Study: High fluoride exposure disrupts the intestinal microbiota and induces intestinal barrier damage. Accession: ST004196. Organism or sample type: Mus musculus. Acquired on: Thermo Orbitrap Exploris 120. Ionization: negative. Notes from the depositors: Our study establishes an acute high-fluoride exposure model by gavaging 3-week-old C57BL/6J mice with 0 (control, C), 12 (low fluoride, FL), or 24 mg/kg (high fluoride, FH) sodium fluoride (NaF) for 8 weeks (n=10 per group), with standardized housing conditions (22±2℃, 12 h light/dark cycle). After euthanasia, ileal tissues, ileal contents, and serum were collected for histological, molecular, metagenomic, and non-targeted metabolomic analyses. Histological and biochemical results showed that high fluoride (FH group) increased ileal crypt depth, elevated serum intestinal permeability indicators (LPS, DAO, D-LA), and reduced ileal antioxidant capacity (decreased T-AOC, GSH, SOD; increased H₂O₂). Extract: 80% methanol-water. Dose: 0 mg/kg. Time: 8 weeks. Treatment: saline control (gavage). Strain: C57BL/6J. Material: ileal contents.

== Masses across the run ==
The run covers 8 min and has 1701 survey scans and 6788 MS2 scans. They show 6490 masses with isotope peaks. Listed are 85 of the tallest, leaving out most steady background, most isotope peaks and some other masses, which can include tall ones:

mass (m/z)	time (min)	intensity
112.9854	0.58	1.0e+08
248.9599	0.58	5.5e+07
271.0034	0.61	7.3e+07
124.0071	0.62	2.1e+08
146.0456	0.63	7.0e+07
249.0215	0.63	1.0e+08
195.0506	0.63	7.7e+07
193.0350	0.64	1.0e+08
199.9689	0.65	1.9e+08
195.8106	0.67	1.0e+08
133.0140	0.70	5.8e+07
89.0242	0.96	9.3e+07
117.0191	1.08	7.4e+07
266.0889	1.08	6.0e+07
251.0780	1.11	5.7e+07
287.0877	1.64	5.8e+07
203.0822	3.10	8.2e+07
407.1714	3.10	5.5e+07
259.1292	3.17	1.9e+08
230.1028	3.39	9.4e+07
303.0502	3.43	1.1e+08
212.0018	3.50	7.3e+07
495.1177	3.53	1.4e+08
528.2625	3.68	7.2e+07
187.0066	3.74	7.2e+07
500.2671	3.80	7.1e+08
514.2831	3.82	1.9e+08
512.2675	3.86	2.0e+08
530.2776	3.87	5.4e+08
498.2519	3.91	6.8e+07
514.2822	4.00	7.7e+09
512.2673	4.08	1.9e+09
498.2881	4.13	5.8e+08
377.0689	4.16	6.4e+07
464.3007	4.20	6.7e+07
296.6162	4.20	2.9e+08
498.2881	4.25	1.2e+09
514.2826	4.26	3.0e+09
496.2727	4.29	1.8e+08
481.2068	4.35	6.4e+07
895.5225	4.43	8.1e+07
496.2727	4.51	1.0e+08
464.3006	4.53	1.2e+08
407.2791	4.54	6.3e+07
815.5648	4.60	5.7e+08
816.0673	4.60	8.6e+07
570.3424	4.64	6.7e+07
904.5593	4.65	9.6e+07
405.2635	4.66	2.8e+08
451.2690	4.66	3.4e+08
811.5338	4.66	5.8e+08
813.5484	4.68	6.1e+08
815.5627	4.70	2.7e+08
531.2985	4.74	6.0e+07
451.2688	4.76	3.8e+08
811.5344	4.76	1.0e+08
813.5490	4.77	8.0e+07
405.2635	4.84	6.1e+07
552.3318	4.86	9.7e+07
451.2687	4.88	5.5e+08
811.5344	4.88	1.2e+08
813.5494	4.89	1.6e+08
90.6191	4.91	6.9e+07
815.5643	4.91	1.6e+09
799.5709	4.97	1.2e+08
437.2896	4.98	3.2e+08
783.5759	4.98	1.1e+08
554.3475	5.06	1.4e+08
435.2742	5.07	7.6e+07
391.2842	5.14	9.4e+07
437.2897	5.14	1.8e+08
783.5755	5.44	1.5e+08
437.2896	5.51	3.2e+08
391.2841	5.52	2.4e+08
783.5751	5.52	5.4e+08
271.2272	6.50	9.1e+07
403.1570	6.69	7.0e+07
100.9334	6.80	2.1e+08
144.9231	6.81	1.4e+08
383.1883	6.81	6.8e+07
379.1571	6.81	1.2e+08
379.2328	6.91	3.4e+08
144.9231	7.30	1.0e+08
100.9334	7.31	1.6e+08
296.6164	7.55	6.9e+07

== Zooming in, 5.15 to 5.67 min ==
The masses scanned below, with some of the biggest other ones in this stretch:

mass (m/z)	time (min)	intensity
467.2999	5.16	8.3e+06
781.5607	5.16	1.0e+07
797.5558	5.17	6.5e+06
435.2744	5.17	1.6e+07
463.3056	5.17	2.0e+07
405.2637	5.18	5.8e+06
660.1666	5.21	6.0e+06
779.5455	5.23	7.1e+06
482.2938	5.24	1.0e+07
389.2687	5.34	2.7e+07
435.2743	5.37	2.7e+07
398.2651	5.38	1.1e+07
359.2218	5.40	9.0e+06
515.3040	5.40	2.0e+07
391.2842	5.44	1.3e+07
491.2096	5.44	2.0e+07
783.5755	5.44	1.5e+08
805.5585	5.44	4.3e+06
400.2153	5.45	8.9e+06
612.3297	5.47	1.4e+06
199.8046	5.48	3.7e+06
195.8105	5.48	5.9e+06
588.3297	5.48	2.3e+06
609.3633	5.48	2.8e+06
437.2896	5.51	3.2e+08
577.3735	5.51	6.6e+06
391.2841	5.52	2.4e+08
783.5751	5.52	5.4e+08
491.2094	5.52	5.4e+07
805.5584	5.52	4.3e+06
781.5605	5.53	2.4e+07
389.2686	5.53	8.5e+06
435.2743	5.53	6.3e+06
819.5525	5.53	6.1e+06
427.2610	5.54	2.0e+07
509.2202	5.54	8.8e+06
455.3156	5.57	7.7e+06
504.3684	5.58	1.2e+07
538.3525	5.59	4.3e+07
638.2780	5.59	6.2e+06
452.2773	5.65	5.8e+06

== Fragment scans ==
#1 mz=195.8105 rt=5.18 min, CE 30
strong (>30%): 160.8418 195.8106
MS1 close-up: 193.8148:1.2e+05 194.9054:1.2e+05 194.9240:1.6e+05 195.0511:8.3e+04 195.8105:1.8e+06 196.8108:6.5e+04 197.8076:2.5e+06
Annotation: Likely inorganic or metal-containing ion.

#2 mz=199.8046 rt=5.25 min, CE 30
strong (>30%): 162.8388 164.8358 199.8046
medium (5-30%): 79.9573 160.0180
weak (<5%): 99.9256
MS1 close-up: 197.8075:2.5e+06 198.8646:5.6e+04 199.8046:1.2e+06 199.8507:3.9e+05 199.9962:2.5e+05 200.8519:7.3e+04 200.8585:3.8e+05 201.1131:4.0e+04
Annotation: Likely inorganic or metal-containing ion.

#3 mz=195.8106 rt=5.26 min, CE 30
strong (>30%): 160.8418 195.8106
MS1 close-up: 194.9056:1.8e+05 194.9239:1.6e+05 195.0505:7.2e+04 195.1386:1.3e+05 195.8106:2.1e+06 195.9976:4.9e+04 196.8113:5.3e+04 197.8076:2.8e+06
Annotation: Likely inorganic or metal-containing ion. A better scan would help confirm this.

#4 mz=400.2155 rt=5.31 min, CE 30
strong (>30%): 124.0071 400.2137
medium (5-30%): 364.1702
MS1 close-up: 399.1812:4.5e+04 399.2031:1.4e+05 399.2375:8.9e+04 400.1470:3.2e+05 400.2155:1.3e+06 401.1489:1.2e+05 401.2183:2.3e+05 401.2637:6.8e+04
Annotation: Tentative composition C20H34NO5S-. Class: Fatty Acyls.
Peaks:
- m/z 124.0071 C2H6NO3S-
- m/z 400.2137 C20H34NO5S- (precursor)

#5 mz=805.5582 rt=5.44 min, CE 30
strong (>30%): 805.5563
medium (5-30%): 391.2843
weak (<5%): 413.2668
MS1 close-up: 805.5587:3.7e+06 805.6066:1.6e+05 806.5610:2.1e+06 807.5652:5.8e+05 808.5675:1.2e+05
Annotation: Composition C48H78NaO8-; not identified further. Another ion of the same compound would help confirm this.
Peaks:
- m/z 391.2843 C24H39O4-
- m/z 413.2668 C24H38NaO4-
- m/z 805.5563 C48H78NaO8- (precursor)

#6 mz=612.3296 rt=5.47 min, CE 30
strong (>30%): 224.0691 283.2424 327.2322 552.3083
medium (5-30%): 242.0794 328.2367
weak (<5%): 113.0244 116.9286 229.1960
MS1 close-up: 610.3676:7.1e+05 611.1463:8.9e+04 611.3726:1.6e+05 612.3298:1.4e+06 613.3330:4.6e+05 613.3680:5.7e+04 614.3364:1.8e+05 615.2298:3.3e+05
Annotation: Fragments are those of a lysophosphatidylcholine. Mass fits LPC 22:6, C30H50NO7P, as [M+HCOO]-.
Peaks:
- m/z 113.0244 C5H5O3-
- m/z 224.0691 C7H15NO5P-
- m/z 229.1960 C17H25-
- m/z 242.0794 C7H17NO6P-
- m/z 283.2424 C21H31-
- m/z 327.2322 C22H31O2-
- m/z 552.3083 C29H47NO7P-

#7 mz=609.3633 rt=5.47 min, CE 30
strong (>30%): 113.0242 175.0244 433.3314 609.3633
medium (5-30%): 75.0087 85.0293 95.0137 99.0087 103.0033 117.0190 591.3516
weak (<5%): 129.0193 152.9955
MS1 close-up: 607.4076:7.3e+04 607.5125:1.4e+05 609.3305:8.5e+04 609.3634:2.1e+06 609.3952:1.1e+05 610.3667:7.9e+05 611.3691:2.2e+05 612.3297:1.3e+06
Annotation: Composition C33H53O10-; not identified further.
Peaks:
- m/z 75.0087 C2H3O3-
- m/z 85.0293 C4H5O2-
- m/z 95.0137 C5H3O2-
- m/z 99.0087 C4H3O3-
- m/z 103.0033 C3H3O4-
- m/z 113.0242 C5H5O3-
- m/z 117.0190 C4H5O4-
- m/z 129.0193 C5H5O4-
- m/z 175.0244 C6H7O6-
- m/z 433.3314 C27H45O4-
- m/z 591.3516 C33H51O9-
- m/z 609.3633 C33H53O10- (precursor)

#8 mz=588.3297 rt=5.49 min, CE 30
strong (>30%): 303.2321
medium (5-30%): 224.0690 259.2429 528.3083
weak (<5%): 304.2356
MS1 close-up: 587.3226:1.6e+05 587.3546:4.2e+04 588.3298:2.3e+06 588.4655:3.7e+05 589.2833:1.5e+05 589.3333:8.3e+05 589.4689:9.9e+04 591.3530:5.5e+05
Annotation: Level 3: LPC 20:4 | C28H50NO7P | [M+HCOO]-.
Peaks:
- m/z 224.0690 C7H15NO5P-
- m/z 259.2429 C19H31-
- m/z 303.2321 C20H31O2-
- m/z 528.3083 C27H47NO7P-

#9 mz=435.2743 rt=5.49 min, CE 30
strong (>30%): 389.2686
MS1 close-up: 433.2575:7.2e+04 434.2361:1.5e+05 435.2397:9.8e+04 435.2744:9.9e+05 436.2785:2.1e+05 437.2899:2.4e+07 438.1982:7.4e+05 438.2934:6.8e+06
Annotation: Composition C25H39O6-; not identified further.
Peaks:
- m/z 389.2686 C24H37O4-

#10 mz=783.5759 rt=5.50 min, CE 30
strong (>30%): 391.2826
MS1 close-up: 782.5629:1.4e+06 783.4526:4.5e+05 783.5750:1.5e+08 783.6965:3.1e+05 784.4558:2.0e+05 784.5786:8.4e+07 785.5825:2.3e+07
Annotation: Tentative composition C48H79O8-. Another ion of the same compound would help confirm this.

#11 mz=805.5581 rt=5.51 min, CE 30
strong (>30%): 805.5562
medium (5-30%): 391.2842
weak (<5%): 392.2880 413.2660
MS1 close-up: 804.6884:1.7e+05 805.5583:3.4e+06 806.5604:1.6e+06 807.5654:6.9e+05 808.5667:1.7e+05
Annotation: Appears at about the same time as scan 10, and together they fit one molecule, C48H80O8, as [M-H]- there and [M+Na-2H]- here. The ion is then C48H78NaO8-.
Peaks:
- m/z 391.2842 C24H39O4-
- m/z 413.2660 C24H38NaO4-
- m/z 805.5562 C48H78NaO8- (precursor)

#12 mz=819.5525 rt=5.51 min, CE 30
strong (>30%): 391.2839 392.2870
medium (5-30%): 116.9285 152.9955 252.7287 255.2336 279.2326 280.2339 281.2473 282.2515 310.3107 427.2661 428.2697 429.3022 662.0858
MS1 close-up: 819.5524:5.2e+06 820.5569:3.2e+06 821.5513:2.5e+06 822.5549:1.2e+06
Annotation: Elutes with scan 10, and the two masses fit one molecule, C48H80O8, as [M-H]- there and [M+Cl]- here. So this ion is probably C48H80ClO8-.
Peaks:
- m/z 152.9955 C4H6ClO4-
- m/z 279.2326 C18H31O2-
- m/z 281.2473 C18H33O2-
- m/z 391.2839 C24H39O4-
- m/z 428.2697 C24H41ClO4-•

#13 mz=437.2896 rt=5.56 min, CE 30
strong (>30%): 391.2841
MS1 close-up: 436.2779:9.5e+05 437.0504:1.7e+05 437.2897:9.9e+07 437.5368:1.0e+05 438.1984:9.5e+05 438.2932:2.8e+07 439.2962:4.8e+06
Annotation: Composition C25H41O6-; not identified further.
Peaks:
- m/z 391.2841 C24H39O4-

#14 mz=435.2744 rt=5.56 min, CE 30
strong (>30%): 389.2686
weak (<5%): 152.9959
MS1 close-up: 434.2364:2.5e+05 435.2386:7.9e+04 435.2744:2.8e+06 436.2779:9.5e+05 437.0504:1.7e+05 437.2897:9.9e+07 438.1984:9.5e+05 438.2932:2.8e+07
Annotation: Composition C25H39O6-; not identified further. Class: Steroids and steroid derivatives.
Peaks:
- m/z 389.2686 C24H37O4-

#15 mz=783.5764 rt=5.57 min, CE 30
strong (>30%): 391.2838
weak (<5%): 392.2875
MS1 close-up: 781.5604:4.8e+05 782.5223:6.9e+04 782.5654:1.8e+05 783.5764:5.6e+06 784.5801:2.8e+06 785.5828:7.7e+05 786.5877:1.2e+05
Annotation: Elutes with scan 13, and together they fit one molecule, C24H40O4, as [M+HCOO]- there and [2M-H]- here. The ion is then C48H79O8-.
Peaks:
- m/z 391.2838 C24H39O4-

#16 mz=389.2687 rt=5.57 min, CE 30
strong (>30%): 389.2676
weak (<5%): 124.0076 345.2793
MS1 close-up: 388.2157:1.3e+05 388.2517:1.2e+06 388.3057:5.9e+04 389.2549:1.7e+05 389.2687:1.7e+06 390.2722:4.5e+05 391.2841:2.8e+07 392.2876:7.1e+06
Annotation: Appears at about the same time as scan 9, which has this ion among its fragments, so it may be a piece formed before the scan. From this scan alone: Composition C24H37O4-; not identified further.
Peaks:
- m/z 345.2793 C23H37O2-
- m/z 389.2676 C24H37O4- (precursor)

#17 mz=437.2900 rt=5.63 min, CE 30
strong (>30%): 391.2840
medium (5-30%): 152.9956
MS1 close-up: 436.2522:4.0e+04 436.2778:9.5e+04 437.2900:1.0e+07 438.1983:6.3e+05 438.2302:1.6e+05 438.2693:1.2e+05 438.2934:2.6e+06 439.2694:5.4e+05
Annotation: Composition C25H41O6-; not identified further. Class: Steroids and steroid derivatives.
Peaks:
- m/z 391.2840 C24H39O4-

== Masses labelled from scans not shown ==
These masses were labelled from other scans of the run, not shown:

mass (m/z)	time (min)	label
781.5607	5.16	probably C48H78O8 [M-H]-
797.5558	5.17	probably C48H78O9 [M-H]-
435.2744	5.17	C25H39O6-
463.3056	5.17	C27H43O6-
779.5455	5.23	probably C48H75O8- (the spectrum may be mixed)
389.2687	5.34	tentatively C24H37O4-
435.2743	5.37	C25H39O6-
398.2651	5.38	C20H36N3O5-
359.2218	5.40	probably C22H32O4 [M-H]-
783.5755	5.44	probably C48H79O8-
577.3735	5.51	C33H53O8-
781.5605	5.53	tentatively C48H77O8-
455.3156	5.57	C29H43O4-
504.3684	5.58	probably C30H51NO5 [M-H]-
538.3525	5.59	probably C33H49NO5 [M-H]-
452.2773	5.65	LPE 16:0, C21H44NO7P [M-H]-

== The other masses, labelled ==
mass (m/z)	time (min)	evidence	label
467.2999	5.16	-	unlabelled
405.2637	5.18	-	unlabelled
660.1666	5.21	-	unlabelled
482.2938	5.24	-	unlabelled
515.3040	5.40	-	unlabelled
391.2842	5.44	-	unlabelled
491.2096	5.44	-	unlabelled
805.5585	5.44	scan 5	probably C48H78NaO8-
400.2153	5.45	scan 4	tentatively C20H34NO5S-
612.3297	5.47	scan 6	LPC 22:6, C30H50NO7P [M+HCOO]-
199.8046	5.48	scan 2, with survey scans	probably an isotope peak of 197.8076
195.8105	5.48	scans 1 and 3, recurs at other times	probably an inorganic or metal-containing ion (perhaps background, or a peak's tail)
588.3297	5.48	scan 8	LPC 20:4, C28H50NO7P [M+HCOO]-
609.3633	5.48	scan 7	C33H53O10-
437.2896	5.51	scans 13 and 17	C25H41O6-, which with 391.2841 and 427.2610 fits [M+HCOO]- of C24H40O4
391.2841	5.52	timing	probably [M-H]- of the molecule that gives 437.2896 (C24H40O4)
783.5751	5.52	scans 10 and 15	tentatively C48H79O8-, which with 819.5525 and 805.5584 fits [M-H]- of C48H80O8
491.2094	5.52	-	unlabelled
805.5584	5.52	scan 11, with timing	probably [M+Na-2H]- of the molecule that gives 783.5751 (tentatively C48H80O8)
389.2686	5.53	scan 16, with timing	C24H37O4-, probably an in-source fragment of the molecule that gives 435.2743 (C25H39O6-)
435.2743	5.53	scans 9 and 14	C25H39O6-
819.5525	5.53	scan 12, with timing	probably [M+Cl]- of the molecule that gives 783.5751 (tentatively C48H80O8)
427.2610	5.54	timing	probably [M+Cl]- of the molecule that gives 437.2896 (C24H40O4)
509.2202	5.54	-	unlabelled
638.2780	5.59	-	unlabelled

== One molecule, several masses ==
- At 5.51 min, 3 masses probably come from one molecule, C24H40O4: 437.2896 [M+HCOO]-, 391.2841 [M-H]- and 427.2610 [M+Cl]-.
- At 5.52 min, 3 masses probably come from one molecule, C48H80O8: 783.5751 [M-H]-, 819.5525 [M+Cl]- and 805.5584 [M+Na-2H]-.